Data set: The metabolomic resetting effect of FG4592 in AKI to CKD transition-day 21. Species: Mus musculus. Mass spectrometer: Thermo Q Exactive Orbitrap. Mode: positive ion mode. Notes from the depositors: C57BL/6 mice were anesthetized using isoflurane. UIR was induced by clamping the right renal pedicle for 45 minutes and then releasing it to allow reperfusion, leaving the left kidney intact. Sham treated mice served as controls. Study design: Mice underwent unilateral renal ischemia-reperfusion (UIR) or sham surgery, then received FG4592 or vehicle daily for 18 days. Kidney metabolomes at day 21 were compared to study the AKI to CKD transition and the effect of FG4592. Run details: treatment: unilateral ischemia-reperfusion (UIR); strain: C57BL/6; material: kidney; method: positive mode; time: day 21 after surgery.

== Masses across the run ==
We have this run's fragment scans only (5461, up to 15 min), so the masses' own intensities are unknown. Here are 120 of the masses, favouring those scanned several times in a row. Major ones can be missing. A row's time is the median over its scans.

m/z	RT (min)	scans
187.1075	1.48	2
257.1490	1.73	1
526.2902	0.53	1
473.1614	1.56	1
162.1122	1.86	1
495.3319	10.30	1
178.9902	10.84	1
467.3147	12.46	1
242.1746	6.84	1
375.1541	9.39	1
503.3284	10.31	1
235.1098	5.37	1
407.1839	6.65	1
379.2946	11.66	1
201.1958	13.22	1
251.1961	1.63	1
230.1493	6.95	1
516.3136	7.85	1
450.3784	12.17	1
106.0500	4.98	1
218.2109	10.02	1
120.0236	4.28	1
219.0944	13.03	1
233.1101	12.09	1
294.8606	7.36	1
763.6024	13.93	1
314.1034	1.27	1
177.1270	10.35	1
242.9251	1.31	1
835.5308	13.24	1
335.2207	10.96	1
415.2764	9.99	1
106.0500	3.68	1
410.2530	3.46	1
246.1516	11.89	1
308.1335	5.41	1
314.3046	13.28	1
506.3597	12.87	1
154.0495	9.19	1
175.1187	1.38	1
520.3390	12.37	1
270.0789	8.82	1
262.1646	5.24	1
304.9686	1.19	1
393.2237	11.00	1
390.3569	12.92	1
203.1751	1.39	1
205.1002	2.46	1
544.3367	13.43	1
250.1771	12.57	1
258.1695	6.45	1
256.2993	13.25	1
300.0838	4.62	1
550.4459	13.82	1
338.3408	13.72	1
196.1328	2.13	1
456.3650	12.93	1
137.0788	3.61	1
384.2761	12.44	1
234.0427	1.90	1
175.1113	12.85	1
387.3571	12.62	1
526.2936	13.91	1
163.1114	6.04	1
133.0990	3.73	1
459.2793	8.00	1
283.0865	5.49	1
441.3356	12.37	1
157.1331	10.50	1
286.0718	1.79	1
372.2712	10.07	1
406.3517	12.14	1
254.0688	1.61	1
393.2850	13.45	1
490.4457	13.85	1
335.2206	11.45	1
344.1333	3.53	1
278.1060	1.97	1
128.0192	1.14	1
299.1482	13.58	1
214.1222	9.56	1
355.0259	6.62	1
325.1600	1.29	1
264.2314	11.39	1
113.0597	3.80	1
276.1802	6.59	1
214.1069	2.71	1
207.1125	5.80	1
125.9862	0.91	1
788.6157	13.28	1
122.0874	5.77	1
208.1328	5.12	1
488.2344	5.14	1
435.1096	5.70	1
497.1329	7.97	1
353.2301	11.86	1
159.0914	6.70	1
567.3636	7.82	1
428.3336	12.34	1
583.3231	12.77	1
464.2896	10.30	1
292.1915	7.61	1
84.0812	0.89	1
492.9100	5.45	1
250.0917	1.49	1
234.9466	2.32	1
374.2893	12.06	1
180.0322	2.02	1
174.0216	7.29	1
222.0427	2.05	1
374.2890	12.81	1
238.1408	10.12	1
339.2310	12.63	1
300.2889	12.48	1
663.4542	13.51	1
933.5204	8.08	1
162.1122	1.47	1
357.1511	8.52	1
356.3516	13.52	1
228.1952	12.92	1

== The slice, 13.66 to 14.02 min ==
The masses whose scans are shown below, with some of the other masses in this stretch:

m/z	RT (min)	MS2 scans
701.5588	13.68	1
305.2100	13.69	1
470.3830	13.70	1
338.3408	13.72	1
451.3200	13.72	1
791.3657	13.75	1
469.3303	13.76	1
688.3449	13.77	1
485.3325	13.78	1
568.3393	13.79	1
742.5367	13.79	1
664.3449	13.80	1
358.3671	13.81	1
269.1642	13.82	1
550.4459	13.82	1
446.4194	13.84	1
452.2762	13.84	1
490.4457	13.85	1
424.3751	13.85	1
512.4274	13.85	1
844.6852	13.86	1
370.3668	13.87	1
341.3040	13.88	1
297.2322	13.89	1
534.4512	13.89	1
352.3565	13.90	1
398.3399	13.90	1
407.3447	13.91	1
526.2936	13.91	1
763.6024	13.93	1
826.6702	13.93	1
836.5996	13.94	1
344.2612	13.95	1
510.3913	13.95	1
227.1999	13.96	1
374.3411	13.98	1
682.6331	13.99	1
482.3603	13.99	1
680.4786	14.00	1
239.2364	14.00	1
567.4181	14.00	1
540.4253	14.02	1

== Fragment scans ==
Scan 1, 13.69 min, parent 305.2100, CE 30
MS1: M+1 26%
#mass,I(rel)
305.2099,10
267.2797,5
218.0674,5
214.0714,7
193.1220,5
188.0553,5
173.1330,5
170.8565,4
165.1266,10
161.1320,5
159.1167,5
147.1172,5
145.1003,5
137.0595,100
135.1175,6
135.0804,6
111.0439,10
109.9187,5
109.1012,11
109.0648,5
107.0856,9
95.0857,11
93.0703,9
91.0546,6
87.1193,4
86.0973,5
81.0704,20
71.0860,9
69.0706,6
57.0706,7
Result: Ion formula C19H29O3+; adduct and structure open. Estimated probability 1.00.
Structure candidates for C19H28O3 [M+H]+, most likely first:
CC12CCCC1C1CCC3CC(=O)C(O)=C(O)C3(C)C1CC2 0.09
CC12CCC3C(CCC4C(=O)C(O)=CCC43C)C1CCC2O 0.04
CC12CCCC1C1CCC3=C(O)C(=O)CC(O)C3(C)C1CC2 0.03
other 0.84
Peak assignments:
305.2099: C19H29O3+ (precursor)
193.1220: C12H17O2+
173.1330: C13H17+
161.1320: C12H17+
159.1167: C12H15+
147.1172: C11H15+
137.0595: C8H9O2+
135.1175: C10H15+
135.0804: C9H11O+
111.0439: C6H7O2+
109.1012: C8H13+
109.0648: C7H9O+
107.0856: C8H11+
95.0857: C7H11+
93.0703: C7H9+
91.0546: C7H7+
81.0704: C6H9+
71.0860: C5H11+
69.0706: C5H9+
57.0706: C4H9+

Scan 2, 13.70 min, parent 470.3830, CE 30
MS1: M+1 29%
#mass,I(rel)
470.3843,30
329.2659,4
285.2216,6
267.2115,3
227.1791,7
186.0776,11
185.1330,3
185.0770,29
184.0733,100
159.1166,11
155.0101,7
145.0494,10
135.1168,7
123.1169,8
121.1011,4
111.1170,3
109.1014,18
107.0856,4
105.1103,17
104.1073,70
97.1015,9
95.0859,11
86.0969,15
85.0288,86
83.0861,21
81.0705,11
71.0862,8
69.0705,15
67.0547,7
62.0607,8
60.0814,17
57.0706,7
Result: CAR 20:1;O, C27H51NO5, [M+H]+; acylcarnitine by its class-specific fragments.
Peak assignments:
470.3843: C27H52NO5+ (precursor)
227.1791: C17H23+
159.1166: C12H15+
145.0494: C6H9O4+
135.1168: C10H15+
123.1169: C9H15+
109.1014: C8H13+
104.1073: C5H14NO+
97.1015: C7H13+
95.0859: C7H11+
86.0969: C5H12N+
85.0288: C4H5O2+
83.0861: C6H11+
81.0705: C6H9+
71.0862: C5H11+
69.0705: C5H9+
67.0547: C5H7+
62.0607: C2H8NO+
60.0814: C3H10N+
57.0706: C4H9+

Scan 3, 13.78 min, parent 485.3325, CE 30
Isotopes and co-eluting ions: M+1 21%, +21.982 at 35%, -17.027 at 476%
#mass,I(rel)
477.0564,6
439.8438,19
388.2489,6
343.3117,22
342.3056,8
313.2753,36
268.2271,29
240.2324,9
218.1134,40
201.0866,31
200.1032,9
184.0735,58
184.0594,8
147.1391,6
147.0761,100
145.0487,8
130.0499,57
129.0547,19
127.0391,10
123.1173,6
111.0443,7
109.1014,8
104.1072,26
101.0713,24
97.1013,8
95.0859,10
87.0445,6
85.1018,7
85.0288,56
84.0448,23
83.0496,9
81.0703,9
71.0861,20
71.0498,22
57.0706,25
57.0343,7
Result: Fragments with one fitting formula: 130.0499 C5H8NO3+, 129.0547 C6H9O3+, 127.0391 C6H7O3+, 123.1173 C9H15+, 111.0443 C6H7O2+, 109.1014 C8H13+, 104.1072 C5H14NO+, 101.0713 C4H9N2O+, 97.1013 C7H13+, 95.0859 C7H11+, 87.0445 C4H7O2+, 85.1018 C6H13+, 85.0288 C4H5O2+, 84.0448 C4H6NO+, 83.0496 C5H7O+, 81.0703 C6H9+, 71.0861 C5H11+, 71.0498 C4H7O+.

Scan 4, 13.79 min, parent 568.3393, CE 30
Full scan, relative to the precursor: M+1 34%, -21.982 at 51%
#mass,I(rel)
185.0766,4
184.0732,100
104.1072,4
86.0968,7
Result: LPC 22:6, C30H50NO7P, [M+H]+; lysophosphatidylcholine by its class-specific fragments.
Peak assignments:
184.0732: C5H15NO4P+
86.0968: C5H12N+

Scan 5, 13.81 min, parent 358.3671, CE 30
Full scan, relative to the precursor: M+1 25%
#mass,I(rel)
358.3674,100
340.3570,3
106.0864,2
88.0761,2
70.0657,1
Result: Ion formula C22H48NO2+; adduct and structure open. Estimated probability 1.00.
Peak assignments:
358.3674: C22H48NO2+ (precursor)
340.3570: C22H46NO+ (loss of H2O)

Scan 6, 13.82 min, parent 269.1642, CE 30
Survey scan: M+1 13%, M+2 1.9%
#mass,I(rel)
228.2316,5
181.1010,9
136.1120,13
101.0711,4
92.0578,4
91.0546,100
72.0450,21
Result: Ion C17H21N2O+, likely [M+H]+ of C17H20N2O; structure open. Estimated probability 0.90. Class: Benzene and substituted derivatives.
Structure candidates for C17H20N2O [M+H]+, most likely first:
1,1-dibenzyl-3,3-dimethylurea, CN(C)C(=O)N(Cc1ccccc1)Cc1ccccc1 0.48
other 0.52
Peak assignments:
181.1010: C14H13+ (loss of C3H8N2O)
136.1120: C9H14N+
91.0546: C7H7+
72.0450: C3H6NO+

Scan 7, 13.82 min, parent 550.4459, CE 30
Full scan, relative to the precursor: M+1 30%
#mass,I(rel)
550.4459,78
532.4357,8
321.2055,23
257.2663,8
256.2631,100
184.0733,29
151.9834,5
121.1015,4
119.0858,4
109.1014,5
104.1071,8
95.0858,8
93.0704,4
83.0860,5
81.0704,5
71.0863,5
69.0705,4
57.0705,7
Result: Fragments with one fitting formula: 109.1014 C8H13+, 104.1071 C5H14NO+, 95.0858 C7H11+, 83.0860 C6H11+, 81.0704 C6H9+.

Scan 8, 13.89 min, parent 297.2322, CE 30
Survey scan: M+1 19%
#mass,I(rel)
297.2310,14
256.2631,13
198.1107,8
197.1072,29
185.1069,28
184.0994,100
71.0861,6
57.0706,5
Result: Ion C20H29N2+, likely [M+H]+ of C20H28N2; structure open. Estimated probability 0.99.
Peak assignments:
297.2310: C20H29N2+ (precursor)
197.1072: C13H13N2+
185.1069: C12H13N2+
184.0994: C12H12N2+•
71.0861: C5H11+
57.0706: C4H9+

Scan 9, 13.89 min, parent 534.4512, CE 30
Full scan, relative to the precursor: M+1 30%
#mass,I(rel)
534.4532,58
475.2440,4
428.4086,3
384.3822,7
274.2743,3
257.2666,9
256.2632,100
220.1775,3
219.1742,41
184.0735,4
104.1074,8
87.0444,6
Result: Ion formula probably C33H60NO4+. Estimated probability 0.52.
Peak assignments:
534.4532: C33H60NO4+ (precursor)
256.2632: C16H34NO+
219.1742: C15H23O+
104.1074: C5H14NO+
87.0444: C4H7O2+

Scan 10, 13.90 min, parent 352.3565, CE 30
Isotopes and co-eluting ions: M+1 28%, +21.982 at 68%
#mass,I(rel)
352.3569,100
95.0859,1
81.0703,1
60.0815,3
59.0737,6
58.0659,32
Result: Ion formula C23H46NO+; adduct and structure open. Estimated probability 0.99.
Structure candidates for C23H46NO [M]+, most likely first:
CCCCCCCCC=CCCCCCCCCC(=O)C[N+](C)(C)C (in silico) 0.08
trimethyl-[(Z)-3-oxoicos-11-en-2-yl]azanium, CCCCCCCCC=CCCCCCCCC(=O)C(C)[N+](C)(C)C 0.04
other 0.88
Peak assignments:
352.3569: C23H46NO+ (precursor)
60.0815: C3H10N+
58.0659: C3H8N+

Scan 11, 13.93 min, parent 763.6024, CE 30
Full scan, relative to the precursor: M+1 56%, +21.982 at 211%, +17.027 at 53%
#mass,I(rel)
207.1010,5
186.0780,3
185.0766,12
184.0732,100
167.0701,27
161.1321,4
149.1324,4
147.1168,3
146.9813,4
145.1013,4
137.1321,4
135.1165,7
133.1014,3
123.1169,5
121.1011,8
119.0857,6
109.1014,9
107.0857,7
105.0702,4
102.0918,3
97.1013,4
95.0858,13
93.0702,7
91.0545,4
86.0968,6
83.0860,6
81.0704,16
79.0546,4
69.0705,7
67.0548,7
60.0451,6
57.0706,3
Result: Fragments with one fitting formula: 123.1169 C9H15+, 121.1011 C9H13+, 119.0857 C9H11+, 109.1014 C8H13+, 107.0857 C8H11+, 95.0858 C7H11+, 93.0702 C7H9+, 86.0968 C5H12N+, 83.0860 C6H11+, 81.0704 C6H9+, 69.0705 C5H9+, 67.0548 C5H7+.

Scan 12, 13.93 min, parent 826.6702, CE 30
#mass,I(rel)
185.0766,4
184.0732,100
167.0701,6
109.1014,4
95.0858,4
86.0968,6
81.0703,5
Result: Ion formula probably C48H93NO7P+. This scan alone may not settle the call. Estimated probability 0.69. The spectrum may be mixed.
Peak assignments:
184.0732: C5H15NO4P+
167.0701: C9H11O3+
86.0968: C5H12N+
81.0703: C6H9+

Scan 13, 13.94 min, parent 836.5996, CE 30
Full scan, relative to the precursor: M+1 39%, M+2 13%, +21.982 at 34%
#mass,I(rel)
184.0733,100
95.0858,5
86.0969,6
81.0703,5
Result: Fragments with one fitting formula: 95.0858 C7H11+, 86.0969 C5H12N+.

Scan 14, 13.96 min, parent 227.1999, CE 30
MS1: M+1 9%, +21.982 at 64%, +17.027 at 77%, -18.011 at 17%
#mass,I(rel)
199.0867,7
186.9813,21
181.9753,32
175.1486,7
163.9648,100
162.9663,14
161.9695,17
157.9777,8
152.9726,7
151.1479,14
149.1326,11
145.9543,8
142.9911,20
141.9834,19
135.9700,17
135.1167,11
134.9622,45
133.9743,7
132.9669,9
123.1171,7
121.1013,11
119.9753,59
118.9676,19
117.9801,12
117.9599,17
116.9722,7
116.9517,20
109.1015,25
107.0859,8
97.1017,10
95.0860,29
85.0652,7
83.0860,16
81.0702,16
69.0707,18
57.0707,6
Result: Ion formula probably C14H27O2+. This ion alone may not settle the call. Some main peaks are unassigned, so the spectrum may be mixed.

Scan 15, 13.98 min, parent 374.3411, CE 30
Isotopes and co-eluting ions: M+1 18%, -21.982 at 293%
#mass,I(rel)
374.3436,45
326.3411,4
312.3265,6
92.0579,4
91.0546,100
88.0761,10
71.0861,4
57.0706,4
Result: [M+H]+ of C25H43NO; a weak lead is n-benzyloctadecanamide, CCCCCCCCCCCCCCCCCC(=O)NCc1ccccc1 or something close to it. Estimated probability 0.67.
Peak assignments:
374.3436: C25H44NO+ (precursor)
91.0546: C7H7+
88.0761: C4H10NO+
71.0861: C5H11+

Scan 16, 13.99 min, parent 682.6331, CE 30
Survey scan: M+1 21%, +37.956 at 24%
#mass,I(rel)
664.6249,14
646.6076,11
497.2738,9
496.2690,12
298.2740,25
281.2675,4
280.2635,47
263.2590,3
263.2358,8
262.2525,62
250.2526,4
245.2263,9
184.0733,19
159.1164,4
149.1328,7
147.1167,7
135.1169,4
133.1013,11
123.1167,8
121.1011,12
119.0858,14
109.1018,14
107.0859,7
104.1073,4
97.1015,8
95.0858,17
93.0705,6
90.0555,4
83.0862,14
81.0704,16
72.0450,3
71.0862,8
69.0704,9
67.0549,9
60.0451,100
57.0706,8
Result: Ion C42H84NO5+, likely [M+H]+ of C42H83NO5; structure open. Estimated probability 0.97.
Peak assignments:
664.6249: C42H82NO4+ (loss of H2O)
298.2740: C18H36NO2+
280.2635: C18H34NO+
262.2525: C18H32N+
245.2263: C18H29+
149.1328: C11H17+
147.1167: C11H15+
135.1169: C10H15+
133.1013: C10H13+
123.1167: C9H15+
121.1011: C9H13+
119.0858: C9H11+
109.1018: C8H13+
107.0859: C8H11+
97.1015: C7H13+
95.0858: C7H11+
93.0705: C7H9+
83.0862: C6H11+
81.0704: C6H9+
71.0862: C5H11+
69.0704: C5H9+
67.0549: C5H7+
60.0451: C2H6NO+
57.0706: C4H9+

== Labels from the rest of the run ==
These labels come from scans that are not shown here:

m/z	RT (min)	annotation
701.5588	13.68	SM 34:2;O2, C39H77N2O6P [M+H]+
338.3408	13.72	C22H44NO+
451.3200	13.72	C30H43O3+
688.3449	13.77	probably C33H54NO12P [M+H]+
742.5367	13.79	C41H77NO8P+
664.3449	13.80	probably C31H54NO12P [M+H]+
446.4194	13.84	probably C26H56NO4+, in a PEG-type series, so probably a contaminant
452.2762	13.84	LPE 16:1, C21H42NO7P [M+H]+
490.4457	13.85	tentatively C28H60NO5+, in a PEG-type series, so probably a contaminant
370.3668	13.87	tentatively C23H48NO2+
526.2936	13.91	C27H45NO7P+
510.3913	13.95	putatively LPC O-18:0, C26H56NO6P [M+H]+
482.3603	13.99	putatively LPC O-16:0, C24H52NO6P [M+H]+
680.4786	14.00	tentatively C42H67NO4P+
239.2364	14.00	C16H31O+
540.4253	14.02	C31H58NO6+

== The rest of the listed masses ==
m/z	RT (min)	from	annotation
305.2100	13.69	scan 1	C19H29O3+
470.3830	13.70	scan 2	CAR 20:1;O, C27H51NO5 [M+H]+
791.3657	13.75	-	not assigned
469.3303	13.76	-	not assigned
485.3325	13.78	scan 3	not assigned
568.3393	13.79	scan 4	LPC 22:6, C30H50NO7P [M+H]+
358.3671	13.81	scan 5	C22H48NO2+, in a PEG-type series, so probably a contaminant
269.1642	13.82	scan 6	probably C17H20N2O [M+H]+
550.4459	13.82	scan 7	not assigned
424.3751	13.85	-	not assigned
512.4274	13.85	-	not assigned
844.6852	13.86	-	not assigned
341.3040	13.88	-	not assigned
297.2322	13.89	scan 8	probably C20H28N2 [M+H]+
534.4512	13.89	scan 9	tentatively C33H60NO4+
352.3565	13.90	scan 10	C23H46NO+
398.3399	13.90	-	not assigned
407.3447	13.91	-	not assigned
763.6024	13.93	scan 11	not assigned
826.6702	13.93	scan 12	tentatively C48H93NO7P+ (the spectrum may be mixed)
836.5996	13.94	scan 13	not assigned
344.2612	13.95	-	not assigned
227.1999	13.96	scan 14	tentatively C14H27O2+ (the spectrum may be mixed)
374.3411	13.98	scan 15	tentatively n-benzyloctadecanamide or an isomer, C25H43NO [M+H]+, usually a lab contaminant
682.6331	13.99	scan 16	probably C42H83NO5 [M+H]+
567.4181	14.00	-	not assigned